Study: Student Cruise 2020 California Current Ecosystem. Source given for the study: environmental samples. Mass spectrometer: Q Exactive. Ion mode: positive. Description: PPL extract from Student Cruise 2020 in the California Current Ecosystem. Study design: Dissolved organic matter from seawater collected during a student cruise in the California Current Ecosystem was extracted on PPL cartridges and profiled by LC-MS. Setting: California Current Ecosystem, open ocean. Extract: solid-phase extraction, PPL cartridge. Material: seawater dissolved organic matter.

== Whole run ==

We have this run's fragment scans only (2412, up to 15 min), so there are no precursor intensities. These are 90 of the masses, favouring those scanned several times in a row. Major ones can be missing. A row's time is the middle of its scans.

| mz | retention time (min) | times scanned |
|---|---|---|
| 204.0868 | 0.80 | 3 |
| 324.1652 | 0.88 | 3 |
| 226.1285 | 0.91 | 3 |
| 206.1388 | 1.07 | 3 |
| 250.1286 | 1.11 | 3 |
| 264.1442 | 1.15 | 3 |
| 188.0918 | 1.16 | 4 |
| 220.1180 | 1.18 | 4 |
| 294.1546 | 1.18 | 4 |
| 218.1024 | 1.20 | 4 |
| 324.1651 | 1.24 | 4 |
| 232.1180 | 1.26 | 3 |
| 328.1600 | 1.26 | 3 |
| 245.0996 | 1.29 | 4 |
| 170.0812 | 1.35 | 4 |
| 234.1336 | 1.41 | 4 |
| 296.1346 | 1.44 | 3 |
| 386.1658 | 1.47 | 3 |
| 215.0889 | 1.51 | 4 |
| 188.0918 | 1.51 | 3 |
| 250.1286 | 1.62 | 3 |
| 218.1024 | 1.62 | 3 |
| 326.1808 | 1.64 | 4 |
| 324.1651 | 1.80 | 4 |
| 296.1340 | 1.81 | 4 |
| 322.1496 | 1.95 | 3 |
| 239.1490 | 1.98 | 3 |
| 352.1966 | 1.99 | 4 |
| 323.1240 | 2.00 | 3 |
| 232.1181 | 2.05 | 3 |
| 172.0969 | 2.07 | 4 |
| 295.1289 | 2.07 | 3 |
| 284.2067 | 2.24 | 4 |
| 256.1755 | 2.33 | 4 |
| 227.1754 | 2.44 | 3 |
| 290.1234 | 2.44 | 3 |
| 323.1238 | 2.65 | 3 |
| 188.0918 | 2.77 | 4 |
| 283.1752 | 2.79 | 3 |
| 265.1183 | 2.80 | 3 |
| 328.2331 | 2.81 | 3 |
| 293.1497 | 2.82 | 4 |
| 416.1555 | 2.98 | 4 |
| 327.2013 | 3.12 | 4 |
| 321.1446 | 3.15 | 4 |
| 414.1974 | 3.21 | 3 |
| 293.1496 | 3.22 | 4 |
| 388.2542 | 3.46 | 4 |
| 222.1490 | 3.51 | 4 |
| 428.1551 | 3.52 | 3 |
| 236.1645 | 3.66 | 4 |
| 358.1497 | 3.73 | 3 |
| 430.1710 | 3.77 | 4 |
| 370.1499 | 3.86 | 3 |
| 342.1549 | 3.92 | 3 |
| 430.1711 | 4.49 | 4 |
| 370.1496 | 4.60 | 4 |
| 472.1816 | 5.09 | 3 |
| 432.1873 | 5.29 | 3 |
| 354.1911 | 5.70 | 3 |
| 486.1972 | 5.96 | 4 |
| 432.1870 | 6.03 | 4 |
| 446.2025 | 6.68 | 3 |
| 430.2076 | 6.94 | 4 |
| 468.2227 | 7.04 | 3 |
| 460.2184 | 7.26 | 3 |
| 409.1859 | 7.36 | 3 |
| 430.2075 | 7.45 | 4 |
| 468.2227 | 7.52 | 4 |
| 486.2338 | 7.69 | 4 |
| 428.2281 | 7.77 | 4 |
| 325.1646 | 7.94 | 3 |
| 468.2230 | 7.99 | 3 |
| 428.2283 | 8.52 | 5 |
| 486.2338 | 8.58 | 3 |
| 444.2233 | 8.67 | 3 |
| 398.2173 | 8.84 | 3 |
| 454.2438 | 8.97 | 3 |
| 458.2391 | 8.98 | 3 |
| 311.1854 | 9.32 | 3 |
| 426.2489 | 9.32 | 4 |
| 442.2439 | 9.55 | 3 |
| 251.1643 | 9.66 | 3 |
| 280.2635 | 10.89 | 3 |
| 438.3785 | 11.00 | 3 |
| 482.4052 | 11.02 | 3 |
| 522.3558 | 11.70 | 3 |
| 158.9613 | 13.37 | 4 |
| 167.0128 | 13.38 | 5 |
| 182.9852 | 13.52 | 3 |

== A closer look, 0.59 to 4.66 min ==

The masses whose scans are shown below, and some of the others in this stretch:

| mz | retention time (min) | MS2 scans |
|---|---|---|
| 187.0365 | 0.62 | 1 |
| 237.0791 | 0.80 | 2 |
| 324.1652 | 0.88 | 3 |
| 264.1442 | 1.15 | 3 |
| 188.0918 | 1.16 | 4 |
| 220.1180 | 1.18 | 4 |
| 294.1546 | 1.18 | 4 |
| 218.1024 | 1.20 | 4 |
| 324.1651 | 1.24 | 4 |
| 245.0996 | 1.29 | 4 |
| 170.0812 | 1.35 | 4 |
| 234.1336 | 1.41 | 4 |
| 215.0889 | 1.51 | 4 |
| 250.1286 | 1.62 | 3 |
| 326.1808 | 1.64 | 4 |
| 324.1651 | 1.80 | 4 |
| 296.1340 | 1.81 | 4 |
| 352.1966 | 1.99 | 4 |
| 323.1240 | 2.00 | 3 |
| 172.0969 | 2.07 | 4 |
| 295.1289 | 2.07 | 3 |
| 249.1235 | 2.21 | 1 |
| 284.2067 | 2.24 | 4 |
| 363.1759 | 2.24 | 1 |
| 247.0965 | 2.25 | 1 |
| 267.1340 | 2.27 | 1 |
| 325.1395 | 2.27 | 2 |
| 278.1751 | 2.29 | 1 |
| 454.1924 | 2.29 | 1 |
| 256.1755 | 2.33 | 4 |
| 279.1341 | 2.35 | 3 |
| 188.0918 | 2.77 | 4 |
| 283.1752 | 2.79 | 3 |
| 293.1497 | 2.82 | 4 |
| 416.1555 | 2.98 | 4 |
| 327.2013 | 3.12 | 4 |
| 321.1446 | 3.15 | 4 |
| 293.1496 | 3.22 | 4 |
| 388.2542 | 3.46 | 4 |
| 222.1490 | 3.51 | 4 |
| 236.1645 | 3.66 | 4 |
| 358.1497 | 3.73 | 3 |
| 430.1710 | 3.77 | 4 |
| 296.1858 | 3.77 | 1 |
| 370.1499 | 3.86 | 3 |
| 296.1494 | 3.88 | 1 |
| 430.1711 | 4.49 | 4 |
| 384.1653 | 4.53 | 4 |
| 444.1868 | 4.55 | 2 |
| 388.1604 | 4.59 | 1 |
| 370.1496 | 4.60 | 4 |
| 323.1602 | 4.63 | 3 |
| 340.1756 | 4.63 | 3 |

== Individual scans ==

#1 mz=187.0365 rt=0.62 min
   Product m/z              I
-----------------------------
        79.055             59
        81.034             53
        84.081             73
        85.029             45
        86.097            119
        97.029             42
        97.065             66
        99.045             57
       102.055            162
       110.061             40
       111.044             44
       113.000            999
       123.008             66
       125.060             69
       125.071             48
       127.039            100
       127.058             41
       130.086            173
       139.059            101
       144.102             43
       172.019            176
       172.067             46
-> Fragments with one fitting formula: 99.045 C5H7O2+, 79.055 C6H7+.

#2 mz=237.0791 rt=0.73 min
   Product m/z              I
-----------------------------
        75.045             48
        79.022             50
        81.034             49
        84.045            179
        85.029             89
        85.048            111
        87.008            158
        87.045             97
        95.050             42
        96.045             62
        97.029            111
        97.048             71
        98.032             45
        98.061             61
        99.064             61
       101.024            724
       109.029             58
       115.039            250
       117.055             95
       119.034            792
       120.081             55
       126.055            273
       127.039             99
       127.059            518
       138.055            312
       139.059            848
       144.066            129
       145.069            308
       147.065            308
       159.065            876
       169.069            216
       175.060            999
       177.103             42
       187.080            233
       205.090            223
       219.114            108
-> Fragments with one fitting formula: 159.065 C7H11O4+, 119.034 C4H7O4+, 115.039 C5H7O3+, 101.024 C4H5O3+, 84.045 C4H6NO+.

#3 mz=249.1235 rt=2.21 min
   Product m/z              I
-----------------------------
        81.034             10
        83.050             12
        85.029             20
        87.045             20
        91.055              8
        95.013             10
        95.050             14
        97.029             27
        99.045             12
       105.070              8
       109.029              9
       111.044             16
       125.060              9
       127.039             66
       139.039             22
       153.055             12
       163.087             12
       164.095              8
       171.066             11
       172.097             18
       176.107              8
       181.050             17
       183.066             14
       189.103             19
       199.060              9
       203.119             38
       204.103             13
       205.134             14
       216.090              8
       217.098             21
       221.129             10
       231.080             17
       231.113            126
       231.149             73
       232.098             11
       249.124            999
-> The ion is C13H17N2O3+. (p = 0.99)

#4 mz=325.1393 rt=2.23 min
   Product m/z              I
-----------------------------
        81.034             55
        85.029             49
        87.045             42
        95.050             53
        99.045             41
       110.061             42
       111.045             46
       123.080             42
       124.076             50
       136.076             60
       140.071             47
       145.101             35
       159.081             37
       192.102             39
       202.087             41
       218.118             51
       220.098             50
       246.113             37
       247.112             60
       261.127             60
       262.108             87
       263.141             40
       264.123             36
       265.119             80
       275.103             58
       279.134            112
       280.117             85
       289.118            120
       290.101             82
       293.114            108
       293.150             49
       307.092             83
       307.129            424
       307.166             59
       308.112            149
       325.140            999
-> The ion is C15H21N2O6+. (p = 0.99)

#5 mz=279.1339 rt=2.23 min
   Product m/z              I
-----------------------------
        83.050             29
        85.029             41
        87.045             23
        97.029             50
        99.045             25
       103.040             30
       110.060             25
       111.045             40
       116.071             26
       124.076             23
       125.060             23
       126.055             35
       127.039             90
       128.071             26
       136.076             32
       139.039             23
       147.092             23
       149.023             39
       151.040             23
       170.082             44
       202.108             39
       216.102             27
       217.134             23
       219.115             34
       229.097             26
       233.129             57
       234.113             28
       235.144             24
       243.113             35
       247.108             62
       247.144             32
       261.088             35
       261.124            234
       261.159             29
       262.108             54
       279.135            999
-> Ion formula probably C14H19N2O4+. (p = 0.79)

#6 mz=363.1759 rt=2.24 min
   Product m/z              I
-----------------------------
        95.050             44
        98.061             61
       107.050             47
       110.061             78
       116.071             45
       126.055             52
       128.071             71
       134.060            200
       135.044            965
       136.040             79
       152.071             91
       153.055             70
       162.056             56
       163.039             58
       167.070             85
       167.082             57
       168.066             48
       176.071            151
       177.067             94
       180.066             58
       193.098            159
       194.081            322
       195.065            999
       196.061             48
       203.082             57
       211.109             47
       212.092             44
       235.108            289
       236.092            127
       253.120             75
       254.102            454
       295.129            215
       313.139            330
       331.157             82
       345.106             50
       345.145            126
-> Peaks explained: 195.065 C10H11O4+, 135.044 C8H7O2+. Ion C15H27N2O8+, likely [M+H]+ of C15H26N2O8; structure open. (p = 0.96). Likely class: Organooxygen compounds.
Candidates for C15H26N2O8 [M+H]+, with the chance of each: 14% COC(=O)C1(OC)CC(O)C(NC(C)=O)C(C(NC(C)=O)C(C)O)O1 (in silico) | 86% none of these

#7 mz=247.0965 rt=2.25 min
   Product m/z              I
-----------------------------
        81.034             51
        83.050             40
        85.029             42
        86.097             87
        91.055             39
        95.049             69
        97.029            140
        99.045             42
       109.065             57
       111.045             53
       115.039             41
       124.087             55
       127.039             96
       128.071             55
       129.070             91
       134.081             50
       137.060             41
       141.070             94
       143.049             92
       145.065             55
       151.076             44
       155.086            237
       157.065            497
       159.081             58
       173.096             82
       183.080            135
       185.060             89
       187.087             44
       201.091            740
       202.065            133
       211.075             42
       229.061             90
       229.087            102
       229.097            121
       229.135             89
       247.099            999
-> Neutral losses: H2O to 229.087, CH2O2 to 201.091, CH2O2 + H2O to 183.080, C2H2O3 to 173.096. Fragments with one fitting formula: 157.065 C11H9O+, 155.086 C12H11+, 141.070 C11H9+, 127.039 C6H7O3+, 97.029 C5H5O2+.

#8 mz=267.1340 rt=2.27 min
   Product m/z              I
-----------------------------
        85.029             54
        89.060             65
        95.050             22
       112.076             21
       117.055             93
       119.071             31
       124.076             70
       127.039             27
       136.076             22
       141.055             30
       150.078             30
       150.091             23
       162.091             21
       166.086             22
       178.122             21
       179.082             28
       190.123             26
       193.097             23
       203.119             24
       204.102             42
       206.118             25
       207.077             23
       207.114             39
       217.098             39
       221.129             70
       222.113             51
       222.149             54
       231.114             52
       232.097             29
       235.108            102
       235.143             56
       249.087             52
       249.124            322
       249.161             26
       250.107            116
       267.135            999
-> Assigned ions: 249.124 C13H17N2O3+, 235.108 C12H15N2O3+. The ion is C13H19N2O4+. (p = 0.91)

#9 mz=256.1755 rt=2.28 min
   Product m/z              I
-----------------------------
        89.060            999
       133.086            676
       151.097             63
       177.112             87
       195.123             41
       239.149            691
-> Best structure, with high confidence: pentaethylene glycol, OCCOCCOCCOCCOCCO (C10H22O6, [M+NH4]+). (p = 0.91). Likely class: Organooxygen compounds.
Candidates for C10H22O6 [M+NH4]+, with the chance of each: 91% pentaethylene glycol, OCCOCCOCCOCCOCCO | 9% none of these

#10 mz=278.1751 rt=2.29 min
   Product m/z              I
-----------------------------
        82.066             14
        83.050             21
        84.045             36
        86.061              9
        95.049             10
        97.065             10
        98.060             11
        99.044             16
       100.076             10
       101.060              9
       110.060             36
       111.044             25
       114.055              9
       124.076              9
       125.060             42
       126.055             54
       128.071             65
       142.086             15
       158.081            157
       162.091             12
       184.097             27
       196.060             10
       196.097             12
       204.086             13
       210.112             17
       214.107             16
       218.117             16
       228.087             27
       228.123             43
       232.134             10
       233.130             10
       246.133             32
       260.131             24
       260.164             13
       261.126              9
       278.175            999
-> The ion is C16H24NO3+. (p = 0.98)

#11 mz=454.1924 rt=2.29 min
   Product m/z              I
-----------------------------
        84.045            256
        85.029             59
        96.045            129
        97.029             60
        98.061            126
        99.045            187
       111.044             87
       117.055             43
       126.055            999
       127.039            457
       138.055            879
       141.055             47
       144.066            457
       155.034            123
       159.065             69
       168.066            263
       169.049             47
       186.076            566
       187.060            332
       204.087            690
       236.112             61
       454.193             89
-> Ion C18H32NO12+, likely [M+H]+ of C18H31NO12; structure open. (p = 0.99)

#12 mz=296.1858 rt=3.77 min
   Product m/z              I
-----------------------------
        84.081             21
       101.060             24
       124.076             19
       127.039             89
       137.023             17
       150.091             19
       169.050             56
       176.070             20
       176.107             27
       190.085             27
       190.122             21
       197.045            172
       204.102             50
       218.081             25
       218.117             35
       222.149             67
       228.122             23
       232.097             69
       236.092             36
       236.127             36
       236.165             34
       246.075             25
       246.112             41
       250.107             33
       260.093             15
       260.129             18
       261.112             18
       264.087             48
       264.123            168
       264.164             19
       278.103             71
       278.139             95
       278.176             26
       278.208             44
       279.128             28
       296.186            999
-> Neutral losses: H2O to 278.176, C2H4O2 to 236.165. Fragments with one fitting formula: 127.039 C6H7O3+, 124.076 C7H10NO+, 101.060 C5H9O2+, 84.081 C5H10N+.

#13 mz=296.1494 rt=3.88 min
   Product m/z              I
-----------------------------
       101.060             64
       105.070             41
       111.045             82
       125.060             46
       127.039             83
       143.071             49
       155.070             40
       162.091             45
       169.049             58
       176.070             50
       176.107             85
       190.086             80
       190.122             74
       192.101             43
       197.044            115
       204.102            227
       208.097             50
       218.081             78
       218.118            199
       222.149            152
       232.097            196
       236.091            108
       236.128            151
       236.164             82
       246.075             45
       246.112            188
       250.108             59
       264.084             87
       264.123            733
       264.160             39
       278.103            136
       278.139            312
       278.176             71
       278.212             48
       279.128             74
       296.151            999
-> Assigned ions: 278.139 C15H20NO4+, 264.123 C14H18NO4+. Ion C15H22NO5+, likely [M+H]+ of C15H21NO5; structure open. (p = 0.88)

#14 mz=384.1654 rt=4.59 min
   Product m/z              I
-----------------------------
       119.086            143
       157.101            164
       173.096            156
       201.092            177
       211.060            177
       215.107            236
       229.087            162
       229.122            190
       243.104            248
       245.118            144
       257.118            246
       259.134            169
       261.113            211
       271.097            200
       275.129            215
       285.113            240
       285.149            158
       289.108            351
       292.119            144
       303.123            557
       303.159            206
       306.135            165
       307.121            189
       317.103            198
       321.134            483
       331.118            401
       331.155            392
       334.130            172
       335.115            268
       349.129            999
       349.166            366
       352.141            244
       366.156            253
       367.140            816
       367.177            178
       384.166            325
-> Fragment formulas: 367.140 C18H23O8+, 349.129 C18H21O7+. The ion is C18H26NO8+. (p = 1.00)

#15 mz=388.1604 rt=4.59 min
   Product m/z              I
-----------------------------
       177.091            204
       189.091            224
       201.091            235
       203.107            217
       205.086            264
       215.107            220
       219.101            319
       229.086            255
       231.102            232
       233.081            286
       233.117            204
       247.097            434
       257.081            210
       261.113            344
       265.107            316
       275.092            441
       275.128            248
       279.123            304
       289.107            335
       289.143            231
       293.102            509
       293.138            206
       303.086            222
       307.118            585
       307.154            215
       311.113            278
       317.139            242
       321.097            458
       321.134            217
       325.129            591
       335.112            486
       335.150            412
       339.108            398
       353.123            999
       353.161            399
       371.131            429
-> Ion C17H26NO9+, likely [M+NH4]+ of C17H22O9; structure open. (p = 0.99)

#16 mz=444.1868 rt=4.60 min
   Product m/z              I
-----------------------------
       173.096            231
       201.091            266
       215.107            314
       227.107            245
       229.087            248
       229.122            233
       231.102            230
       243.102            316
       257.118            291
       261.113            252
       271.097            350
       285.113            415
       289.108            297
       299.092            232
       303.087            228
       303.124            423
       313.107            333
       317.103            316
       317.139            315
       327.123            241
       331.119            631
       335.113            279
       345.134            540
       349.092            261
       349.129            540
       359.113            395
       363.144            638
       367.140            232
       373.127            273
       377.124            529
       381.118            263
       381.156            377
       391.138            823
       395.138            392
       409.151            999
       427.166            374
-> Assigned product ions: 409.151 C20H25O9+, 377.124 C19H21O8+, 363.144 C19H23O7+, 349.129 C18H21O7+, 345.134 C19H21O6+, 331.119 C18H19O6+. Ion C20H30NO10+, likely [M+NH4]+ of C20H26O10; structure open. (p = 0.97)

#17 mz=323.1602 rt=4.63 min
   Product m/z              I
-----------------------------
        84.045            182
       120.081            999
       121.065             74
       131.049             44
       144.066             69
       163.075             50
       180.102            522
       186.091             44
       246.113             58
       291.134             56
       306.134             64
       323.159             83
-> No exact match. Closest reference: 3-hydroxypentanoyl phenylalanine, CCC(O)CC(=O)NC(Cc1ccccc1)C(=O)O ([M+H]+ 266.1387), shifted by +57.0215 (+C2H3NO). Ion C16H23N2O5+, neutral C16H22N2O5. The link is tentative.

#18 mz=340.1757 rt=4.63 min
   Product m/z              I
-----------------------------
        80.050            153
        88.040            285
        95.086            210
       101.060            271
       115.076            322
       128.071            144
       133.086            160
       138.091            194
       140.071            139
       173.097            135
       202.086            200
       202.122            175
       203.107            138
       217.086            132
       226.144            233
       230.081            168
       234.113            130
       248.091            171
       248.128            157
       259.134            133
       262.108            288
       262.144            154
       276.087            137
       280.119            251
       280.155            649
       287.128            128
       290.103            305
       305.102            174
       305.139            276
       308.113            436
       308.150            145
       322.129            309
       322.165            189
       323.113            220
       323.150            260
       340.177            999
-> The ion is C17H26NO6+. (p = 0.99)

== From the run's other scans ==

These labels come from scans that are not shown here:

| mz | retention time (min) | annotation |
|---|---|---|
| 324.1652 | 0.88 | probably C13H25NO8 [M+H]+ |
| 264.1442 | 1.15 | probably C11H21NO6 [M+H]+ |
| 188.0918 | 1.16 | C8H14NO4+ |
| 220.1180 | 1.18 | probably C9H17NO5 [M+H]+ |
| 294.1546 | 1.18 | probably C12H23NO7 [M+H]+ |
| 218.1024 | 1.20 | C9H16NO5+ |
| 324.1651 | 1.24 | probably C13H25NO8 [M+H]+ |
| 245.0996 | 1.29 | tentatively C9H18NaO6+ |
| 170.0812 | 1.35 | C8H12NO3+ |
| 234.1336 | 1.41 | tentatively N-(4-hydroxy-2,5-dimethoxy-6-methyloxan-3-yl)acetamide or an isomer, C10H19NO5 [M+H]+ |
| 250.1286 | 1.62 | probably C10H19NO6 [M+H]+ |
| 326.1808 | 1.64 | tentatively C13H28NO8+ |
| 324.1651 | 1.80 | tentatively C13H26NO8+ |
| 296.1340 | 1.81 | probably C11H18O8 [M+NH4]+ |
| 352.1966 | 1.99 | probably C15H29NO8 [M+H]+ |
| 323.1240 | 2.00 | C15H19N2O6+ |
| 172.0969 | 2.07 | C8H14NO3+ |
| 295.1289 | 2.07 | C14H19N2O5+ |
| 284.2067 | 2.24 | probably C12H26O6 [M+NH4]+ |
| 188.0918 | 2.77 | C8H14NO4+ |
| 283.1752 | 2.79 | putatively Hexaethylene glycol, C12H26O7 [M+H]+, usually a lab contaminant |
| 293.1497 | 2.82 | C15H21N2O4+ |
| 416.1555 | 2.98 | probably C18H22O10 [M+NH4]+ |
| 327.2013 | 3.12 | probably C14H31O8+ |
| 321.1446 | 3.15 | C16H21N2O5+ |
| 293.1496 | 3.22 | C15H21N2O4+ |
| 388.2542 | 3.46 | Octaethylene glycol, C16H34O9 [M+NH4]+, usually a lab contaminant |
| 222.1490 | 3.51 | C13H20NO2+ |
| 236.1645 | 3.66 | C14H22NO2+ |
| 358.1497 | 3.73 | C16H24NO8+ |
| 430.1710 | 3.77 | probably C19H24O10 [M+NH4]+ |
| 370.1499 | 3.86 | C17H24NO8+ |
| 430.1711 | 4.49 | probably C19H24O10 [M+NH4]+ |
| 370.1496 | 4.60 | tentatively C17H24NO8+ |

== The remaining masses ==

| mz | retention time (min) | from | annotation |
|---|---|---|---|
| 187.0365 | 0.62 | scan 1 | unknown |
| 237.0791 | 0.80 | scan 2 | unknown |
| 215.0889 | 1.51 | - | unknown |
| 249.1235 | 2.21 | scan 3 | C13H17N2O3+ |
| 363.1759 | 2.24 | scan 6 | probably C15H26N2O8 [M+H]+ |
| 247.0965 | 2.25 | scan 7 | unknown |
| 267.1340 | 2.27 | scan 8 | C13H19N2O4+ |
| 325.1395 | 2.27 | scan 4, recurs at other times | C15H21N2O6+ (perhaps background, or a peak's tail) |
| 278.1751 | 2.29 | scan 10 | C16H24NO3+ |
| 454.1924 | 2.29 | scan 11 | probably C18H31NO12 [M+H]+ |
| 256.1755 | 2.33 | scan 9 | pentaethylene glycol, C10H22O6 [M+NH4]+, usually a lab contaminant |
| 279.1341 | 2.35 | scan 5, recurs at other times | tentatively C14H19N2O4+ (perhaps background, or a peak's tail) |
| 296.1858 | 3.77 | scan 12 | unknown |
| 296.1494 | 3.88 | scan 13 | probably C15H21NO5 [M+H]+ |
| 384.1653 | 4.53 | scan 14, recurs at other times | C18H26NO8+ (perhaps background, or a peak's tail) |
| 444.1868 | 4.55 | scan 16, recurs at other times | probably C20H26O10 [M+NH4]+ (perhaps background, or a peak's tail) |
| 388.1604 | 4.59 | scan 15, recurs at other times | probably C17H22O9 [M+NH4]+ (perhaps background, or a peak's tail) |
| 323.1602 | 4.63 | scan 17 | probably C16H22N2O5 [M+H]+ |
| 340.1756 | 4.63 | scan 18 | C17H26NO6+ |